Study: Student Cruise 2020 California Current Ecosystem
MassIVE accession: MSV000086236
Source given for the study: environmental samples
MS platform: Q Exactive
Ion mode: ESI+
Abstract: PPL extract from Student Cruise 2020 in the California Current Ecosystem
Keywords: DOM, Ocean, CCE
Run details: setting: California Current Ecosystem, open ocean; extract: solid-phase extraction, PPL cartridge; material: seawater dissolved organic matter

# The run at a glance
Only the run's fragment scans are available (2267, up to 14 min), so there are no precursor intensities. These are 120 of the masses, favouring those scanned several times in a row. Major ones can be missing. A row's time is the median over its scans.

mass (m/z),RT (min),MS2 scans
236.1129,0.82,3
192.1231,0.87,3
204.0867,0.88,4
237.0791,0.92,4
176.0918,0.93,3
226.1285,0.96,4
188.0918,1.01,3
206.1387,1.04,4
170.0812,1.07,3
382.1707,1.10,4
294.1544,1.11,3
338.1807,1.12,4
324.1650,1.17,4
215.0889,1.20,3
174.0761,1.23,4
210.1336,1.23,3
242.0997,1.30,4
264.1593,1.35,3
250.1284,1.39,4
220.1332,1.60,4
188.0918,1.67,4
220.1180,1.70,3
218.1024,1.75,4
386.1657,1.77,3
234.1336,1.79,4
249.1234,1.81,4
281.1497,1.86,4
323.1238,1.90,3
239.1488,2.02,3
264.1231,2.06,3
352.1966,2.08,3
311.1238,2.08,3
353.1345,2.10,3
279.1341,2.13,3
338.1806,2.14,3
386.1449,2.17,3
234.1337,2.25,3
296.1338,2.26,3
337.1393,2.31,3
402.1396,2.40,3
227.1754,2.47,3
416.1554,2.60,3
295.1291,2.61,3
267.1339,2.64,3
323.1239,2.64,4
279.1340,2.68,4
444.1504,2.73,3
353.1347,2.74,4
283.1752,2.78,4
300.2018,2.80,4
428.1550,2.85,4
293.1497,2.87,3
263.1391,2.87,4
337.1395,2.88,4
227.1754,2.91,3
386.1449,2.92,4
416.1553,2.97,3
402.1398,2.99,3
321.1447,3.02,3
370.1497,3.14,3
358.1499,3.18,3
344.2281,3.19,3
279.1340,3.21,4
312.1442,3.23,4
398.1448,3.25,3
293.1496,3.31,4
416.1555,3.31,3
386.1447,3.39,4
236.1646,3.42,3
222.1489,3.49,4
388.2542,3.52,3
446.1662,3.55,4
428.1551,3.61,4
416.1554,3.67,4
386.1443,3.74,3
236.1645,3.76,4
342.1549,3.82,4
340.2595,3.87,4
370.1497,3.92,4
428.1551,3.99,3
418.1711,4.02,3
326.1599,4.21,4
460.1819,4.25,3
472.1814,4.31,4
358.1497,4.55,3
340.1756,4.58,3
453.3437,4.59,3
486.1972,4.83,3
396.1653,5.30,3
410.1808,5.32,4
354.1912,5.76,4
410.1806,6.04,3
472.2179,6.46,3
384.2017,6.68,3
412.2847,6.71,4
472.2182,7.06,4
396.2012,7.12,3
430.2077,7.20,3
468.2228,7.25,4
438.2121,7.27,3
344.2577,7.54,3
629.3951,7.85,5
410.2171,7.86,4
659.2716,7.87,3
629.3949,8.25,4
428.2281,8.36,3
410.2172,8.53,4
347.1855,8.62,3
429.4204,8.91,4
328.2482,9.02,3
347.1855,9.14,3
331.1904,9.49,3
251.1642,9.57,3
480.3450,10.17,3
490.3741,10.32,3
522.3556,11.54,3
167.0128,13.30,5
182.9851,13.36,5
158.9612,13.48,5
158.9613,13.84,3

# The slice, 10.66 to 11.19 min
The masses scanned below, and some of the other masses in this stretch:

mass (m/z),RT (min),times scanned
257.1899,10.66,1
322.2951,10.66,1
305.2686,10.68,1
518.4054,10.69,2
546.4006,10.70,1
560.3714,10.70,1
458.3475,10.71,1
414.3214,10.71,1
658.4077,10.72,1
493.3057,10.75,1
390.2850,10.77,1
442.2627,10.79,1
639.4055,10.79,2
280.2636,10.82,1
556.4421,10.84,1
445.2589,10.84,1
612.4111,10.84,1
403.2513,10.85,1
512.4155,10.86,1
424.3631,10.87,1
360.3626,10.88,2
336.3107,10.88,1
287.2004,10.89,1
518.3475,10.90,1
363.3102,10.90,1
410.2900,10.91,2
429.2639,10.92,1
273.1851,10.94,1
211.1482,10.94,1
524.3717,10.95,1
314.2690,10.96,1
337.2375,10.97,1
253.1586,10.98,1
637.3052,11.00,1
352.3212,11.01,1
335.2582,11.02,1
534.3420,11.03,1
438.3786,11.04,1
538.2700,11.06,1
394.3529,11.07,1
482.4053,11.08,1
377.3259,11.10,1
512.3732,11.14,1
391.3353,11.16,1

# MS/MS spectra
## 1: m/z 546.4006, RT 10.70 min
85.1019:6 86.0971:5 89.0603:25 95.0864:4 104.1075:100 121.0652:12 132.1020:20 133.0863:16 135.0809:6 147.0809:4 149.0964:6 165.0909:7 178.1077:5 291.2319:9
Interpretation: Best ion formula, uncertain: C29H56NO8+.
Peaks:
85.1019 C6H13+
95.0864 C7H11+
121.0652 C8H9O+
135.0809 C9H11O+
147.0809 C10H11O+
149.0964 C10H13O+
165.0909 C10H13O2+
178.1077 C7H16NO4+

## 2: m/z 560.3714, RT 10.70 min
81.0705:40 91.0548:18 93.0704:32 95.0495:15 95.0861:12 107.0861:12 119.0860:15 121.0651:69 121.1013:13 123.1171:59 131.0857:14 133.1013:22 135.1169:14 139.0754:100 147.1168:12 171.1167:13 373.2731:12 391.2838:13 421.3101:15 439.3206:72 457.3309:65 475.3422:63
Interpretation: Low-mass fragments fit 135.1169 C10H15+, 133.1013 C10H13+, 131.0857 C10H11+, 123.1171 C9H15+, 121.1013 C9H13+, 121.0651 C8H9O+, 119.0860 C9H11+, 107.0861 C8H11+, 95.0861 C7H11+, 95.0495 C6H7O+, 93.0704 C7H9+, 91.0548 C7H7+, 81.0705 C6H9+. Formula: undetermined. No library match.

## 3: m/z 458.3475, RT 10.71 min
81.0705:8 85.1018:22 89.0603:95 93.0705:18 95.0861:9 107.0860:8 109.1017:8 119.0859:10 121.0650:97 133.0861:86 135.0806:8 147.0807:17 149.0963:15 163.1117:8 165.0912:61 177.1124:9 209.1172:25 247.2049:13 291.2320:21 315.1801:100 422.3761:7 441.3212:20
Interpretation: The ion is C25H48NO6+. Likely class: Benzene and substituted derivatives.
Peaks:
81.0705 C6H9+
85.1018 C6H13+
93.0705 C7H9+
95.0861 C7H11+
107.0860 C8H11+
109.1017 C8H13+
119.0859 C9H11+
121.0650 C8H9O+
135.0806 C9H11O+
147.0807 C10H11O+
149.0963 C10H13O+
163.1117 C11H15O+
165.0912 C10H13O2+
209.1172 C12H17O3+

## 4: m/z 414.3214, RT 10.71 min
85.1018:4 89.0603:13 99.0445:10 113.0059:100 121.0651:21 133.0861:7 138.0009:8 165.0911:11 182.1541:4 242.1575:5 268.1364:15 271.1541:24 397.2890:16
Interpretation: Ion C23H44NO5+, likely [M+NH4]+ of C23H40O5; structure open. Much of the strong signal is not assigned to this ion.

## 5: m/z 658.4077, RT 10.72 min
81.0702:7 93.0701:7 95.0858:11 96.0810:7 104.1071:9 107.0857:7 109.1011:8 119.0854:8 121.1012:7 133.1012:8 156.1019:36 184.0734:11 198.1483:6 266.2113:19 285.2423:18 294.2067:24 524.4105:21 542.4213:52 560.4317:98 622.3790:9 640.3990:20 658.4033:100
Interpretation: Losses from the precursor: H2O to 640.3990, H3PO4 to 560.4317. Low-mass fragments fit 121.1012 C9H13+, 109.1011 C8H13+, 107.0857 C8H11+, 104.1071 C5H14NO+, 96.0810 C6H10N+, 95.0858 C7H11+, 93.0701 C7H9+, 81.0702 C6H9+. Formula: undetermined. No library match.

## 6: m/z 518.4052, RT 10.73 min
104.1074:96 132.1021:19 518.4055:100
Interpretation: Tentatively LDGCC 18:0, CCCCCCCCCCCCCCCCCC(=O)OCC(O)COC(OCC[N+](C)(C)C)C(=O)[O-] or a related isomer (C28H55NO7, [M+H]+).
Peaks:
104.1074 C5H14NO+
132.1021 C6H14NO2+
518.4055 C28H56NO7+ (precursor)

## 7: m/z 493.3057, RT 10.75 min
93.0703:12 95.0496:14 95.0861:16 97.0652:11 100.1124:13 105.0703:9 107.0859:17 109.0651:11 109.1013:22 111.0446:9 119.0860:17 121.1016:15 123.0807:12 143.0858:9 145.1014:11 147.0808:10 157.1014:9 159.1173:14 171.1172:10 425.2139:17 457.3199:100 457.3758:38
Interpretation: Low-mass fragments fit 171.1172 C13H15+, 159.1173 C12H15+, 157.1014 C12H13+, 145.1014 C11H13+, 143.0858 C11H11+, 123.0807 C8H11O+, 121.1016 C9H13+, 119.0860 C9H11+, 111.0446 C6H7O2+, 109.1013 C8H13+, 109.0651 C7H9O+, 107.0859 C8H11+, 105.0703 C8H9+, 100.1124 C6H14N+, 97.0652 C6H9O+, 95.0861 C7H11+, 95.0496 C6H7O+, 93.0703 C7H9+. Formula: undetermined. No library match.

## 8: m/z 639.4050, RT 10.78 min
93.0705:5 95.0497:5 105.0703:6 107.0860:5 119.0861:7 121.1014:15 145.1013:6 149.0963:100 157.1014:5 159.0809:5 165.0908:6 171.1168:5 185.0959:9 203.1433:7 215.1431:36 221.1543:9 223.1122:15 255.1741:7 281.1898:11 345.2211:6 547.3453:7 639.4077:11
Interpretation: Best ion formula, uncertain: C42H55O5+.
Peaks:
93.0705 C7H9+
95.0497 C6H7O+
105.0703 C8H9+
107.0860 C8H11+
119.0861 C9H11+
121.1014 C9H13+
145.1013 C11H13+
149.0963 C10H13O+
157.1014 C12H13+
159.0809 C11H11O+
165.0908 C10H13O2+
171.1168 C13H15+
185.0959 C13H13O+
203.1433 C14H19O+
215.1431 C15H19O+
221.1543 C14H21O2+
223.1122 C16H15O+
547.3453 C35H47O5+ (loss of C7H8)
639.4077 C42H55O5+ (precursor)

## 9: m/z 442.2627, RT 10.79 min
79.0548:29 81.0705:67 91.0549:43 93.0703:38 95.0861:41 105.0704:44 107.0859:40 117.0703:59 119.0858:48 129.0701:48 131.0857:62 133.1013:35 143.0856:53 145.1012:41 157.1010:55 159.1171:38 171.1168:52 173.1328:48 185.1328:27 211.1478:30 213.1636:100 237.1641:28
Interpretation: Ion C23H40NO5S+, likely [M+NH4]+ of C23H36O5S; structure open.
Peaks:
79.0548 C6H7+
81.0705 C6H9+
91.0549 C7H7+
93.0703 C7H9+
95.0861 C7H11+
105.0704 C8H9+
107.0859 C8H11+
117.0703 C9H9+
119.0858 C9H11+
129.0701 C10H9+
131.0857 C10H11+
133.1013 C10H13+
143.0856 C11H11+
145.1012 C11H13+
157.1010 C12H13+
159.1171 C12H15+
171.1168 C13H15+
173.1328 C13H17+
185.1328 C14H17+
213.1636 C16H21+
237.1641 C18H21+

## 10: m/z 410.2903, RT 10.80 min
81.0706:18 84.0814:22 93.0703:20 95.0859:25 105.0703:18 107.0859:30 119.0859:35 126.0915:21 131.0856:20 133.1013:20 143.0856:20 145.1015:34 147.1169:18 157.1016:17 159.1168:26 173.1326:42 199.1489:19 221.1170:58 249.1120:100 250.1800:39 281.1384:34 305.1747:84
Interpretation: Best ion formula, uncertain: C23H40NO5+. A better scan would help confirm this.
Peaks:
81.0706 C6H9+
84.0814 C5H10N+
93.0703 C7H9+
95.0859 C7H11+
105.0703 C8H9+
107.0859 C8H11+
119.0859 C9H11+
126.0915 C7H12NO+
131.0856 C10H11+
133.1013 C10H13+
143.0856 C11H11+
145.1015 C11H13+
147.1169 C11H15+
157.1016 C12H13+
159.1168 C12H15+
173.1326 C13H17+
199.1489 C15H19+

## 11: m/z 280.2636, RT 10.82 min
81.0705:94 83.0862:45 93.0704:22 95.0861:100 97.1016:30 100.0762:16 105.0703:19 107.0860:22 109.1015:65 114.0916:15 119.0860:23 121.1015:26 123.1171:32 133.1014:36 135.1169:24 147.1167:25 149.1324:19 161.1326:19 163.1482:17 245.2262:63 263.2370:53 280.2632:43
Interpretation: Likely the lipid FA 18:2 amide (C18H33NO, [M+H]+).
Peaks:
81.0705 C6H9+
83.0862 C6H11+
93.0704 C7H9+
95.0861 C7H11+
97.1016 C7H13+
100.0762 C5H10NO+
105.0703 C8H9+
107.0860 C8H11+
109.1015 C8H13+
114.0916 C6H12NO+
119.0860 C9H11+
121.1015 C9H13+
123.1171 C9H15+
133.1014 C10H13+
135.1169 C10H15+
147.1167 C11H15+
149.1324 C11H17+
163.1482 C12H19+
263.2370 C18H31O+ (loss of NH3)
280.2632 C18H34NO+ (precursor)

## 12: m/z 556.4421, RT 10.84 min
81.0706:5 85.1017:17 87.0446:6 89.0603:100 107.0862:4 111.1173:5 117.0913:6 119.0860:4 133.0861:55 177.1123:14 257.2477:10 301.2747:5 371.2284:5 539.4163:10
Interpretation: Tentatively Octaethylene glycol monododecyl ether, CCCCCCCCCCCCOCCOCCOCCOCCOCCOCCOCCOCCO or a related isomer (C28H58O9, [M+NH4]+). Likely class: Organooxygen compounds.
Peaks:
81.0706 C6H9+
85.1017 C6H13+
87.0446 C4H7O2+
89.0603 C4H9O2+
107.0862 C8H11+
111.1173 C8H15+
117.0913 C6H13O2+
119.0860 C9H11+
133.0861 C6H13O3+
177.1123 C8H17O4+
257.2477 C16H33O2+
301.2747 C18H37O3+
371.2284 C16H35O9+
539.4163 C28H59O9+ (loss of NH3)

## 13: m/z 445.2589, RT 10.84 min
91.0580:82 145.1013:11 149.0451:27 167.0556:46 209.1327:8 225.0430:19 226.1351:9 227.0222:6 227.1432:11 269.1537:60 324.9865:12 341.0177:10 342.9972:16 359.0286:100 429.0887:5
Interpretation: Likely siloxane background ion.

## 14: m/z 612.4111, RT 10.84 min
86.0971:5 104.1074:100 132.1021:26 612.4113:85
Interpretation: Low-mass fragments fit 132.1021 C6H14NO2+, 104.1074 C5H14NO+, 86.0971 C5H12N+. Tentative formulas, best first: C33H58NO9+ 0.75. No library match.

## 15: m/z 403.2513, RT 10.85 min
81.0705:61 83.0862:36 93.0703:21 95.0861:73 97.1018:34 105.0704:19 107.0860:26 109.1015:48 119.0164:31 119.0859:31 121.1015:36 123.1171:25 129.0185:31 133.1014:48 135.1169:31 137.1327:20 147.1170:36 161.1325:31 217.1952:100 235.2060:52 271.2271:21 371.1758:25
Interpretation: Low-mass fragments fit 147.1170 C11H15+, 137.1327 C10H17+, 135.1169 C10H15+, 133.1014 C10H13+, 129.0185 C5H5O4+, 123.1171 C9H15+, 121.1015 C9H13+, 119.0859 C9H11+, 109.1015 C8H13+, 107.0860 C8H11+, 105.0704 C8H9+, 97.1018 C7H13+, 95.0861 C7H11+, 93.0703 C7H9+, 83.0862 C6H11+, 81.0705 C6H9+. Formula: undetermined. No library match.

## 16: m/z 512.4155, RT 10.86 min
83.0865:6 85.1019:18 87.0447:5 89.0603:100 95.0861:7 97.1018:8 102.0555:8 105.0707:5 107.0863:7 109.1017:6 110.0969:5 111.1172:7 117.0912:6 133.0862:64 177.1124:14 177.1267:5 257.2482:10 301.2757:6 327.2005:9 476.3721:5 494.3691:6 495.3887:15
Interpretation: Tentatively Dodecylheptaglycol, CCCCCCCCCCCCOCCOCCOCCOCCOCCOCCOCCO or a related isomer (C26H54O8, [M+NH4]+). Likely class: Organooxygen compounds.
Peaks:
83.0865 C6H11+
85.1019 C6H13+
87.0447 C4H7O2+
89.0603 C4H9O2+
95.0861 C7H11+
97.1018 C7H13+
105.0707 C8H9+
107.0863 C8H11+
109.1017 C8H13+
111.1172 C8H15+
117.0912 C6H13O2+
133.0862 C6H13O3+
177.1124 C8H17O4+
257.2482 C16H33O2+

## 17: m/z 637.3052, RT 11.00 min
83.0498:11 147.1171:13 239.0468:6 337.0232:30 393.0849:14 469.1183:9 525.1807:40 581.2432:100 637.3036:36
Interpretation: [M+H]+ of C33H50O8P2; best candidate, uncertain: CC(C)(C)c1ccc(OP2(=O)OCC3(CO2)COP(=O)(Oc2ccc(C(C)(C)C)cc2C(C)(C)C)OC3)c(C(C)(C)C)c1. Likely class: Organic phosphoric acids and derivatives.
Structure candidates for C33H50O8P2 [M+H]+, most likely first:
65% CC(C)(C)c1ccc(OP2(=O)OCC3(CO2)COP(=O)(Oc2ccc(C(C)(C)C)cc2C(C)(C)C)OC3)c(C(C)(C)C)c1
35% not listed
Peaks:
83.0498 C5H7O+
147.1171 C11H15+
239.0468 C11H12O4P+
469.1183 C21H27O8P2+
525.1807 C25H35O8P2+
581.2432 C29H43O8P2+ (loss of C4H8)
637.3036 C33H51O8P2+ (precursor)

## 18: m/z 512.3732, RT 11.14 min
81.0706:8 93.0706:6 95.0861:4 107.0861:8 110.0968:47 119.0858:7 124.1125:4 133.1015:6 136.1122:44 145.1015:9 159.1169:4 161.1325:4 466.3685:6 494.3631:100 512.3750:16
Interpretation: The ion is C32H50NO4+.

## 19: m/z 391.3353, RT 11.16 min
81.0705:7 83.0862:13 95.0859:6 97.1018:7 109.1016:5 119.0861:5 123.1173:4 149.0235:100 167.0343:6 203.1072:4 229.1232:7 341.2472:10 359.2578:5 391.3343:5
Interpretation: Low-mass fragments fit 149.0235 C8H5O3+, 97.1018 C7H13+, 95.0859 C7H11+, 83.0862 C6H11+, 81.0705 C6H9+. Formula: undetermined. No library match.

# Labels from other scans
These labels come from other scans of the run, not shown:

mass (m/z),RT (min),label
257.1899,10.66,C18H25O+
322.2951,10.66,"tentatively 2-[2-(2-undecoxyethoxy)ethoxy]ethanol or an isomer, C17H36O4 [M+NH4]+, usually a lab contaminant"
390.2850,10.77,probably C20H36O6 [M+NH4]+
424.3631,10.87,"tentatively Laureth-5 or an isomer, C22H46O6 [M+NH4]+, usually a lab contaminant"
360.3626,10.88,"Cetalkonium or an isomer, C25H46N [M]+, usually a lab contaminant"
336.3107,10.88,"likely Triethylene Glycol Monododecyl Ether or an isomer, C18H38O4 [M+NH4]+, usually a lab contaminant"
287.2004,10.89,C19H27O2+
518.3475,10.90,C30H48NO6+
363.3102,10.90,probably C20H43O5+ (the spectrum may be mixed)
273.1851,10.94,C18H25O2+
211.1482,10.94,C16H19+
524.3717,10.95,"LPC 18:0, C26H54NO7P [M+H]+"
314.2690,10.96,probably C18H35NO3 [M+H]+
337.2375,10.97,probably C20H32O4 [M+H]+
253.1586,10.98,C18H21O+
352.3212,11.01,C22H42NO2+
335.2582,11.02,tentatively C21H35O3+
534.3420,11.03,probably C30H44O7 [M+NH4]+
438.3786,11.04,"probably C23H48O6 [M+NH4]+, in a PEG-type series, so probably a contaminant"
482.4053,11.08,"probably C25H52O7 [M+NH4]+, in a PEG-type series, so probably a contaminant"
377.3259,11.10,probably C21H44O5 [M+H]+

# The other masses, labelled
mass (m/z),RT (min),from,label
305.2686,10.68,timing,"probably [M+H]+ of the molecule that gives 322.2951 (tentatively 2-[2-(2-undecoxyethoxy)ethoxy]ethanol or an isomer), usually a lab contaminant"
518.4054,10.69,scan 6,"tentatively LDGCC 18:0 or an isomer, C28H55NO7 [M+H]+"
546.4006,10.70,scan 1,tentatively C29H56NO8+
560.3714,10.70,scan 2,unknown
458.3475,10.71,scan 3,C25H48NO6+
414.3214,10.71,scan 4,probably C23H40O5 [M+NH4]+ (the spectrum may be mixed)
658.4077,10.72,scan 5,unknown
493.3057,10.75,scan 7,unknown
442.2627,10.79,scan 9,probably C23H36O5S [M+NH4]+
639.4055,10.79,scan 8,tentatively C42H55O5+
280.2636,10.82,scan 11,"likely FA 18:2 amide, C18H33NO [M+H]+"
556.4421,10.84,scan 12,"tentatively Octaethylene glycol monododecyl ether or an isomer, C28H58O9 [M+NH4]+, usually a lab contaminant"
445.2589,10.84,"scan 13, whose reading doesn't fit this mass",unknown
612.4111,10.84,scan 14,unknown
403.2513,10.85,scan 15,unknown
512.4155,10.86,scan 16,"tentatively Dodecylheptaglycol or an isomer, C26H54O8 [M+NH4]+, usually a lab contaminant"
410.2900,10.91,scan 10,tentatively C23H40NO5+
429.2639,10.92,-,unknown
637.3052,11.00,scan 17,"tentatively CC(C)(C)c1ccc(OP2(=O)OCC3(CO2)COP(=O)(Oc2ccc(C(C)(C)C)cc2C(C)(C)C)OC3)c(C(C)(C)C)c1, C33H50O8P2 [M+H]+, usually a lab contaminant"
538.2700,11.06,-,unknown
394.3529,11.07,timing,probably [M+NH4]+ of the molecule that gives 377.3259 (C21H44O5)
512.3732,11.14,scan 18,probably C32H50NO4+
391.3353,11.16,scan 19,unknown

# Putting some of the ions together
- At 10.66 min, 2 masses probably come from one molecule, tentatively 2-[2-(2-undecoxyethoxy)ethoxy]ethanol or an isomer (C17H36O4), usually a lab contaminant: 322.2951 [M+NH4]+ and 305.2686 [M+H]+.
- At 11.10 min, 2 masses probably come from one molecule, C21H44O5: 377.3259 [M+H]+ and 394.3529 [M+NH4]+.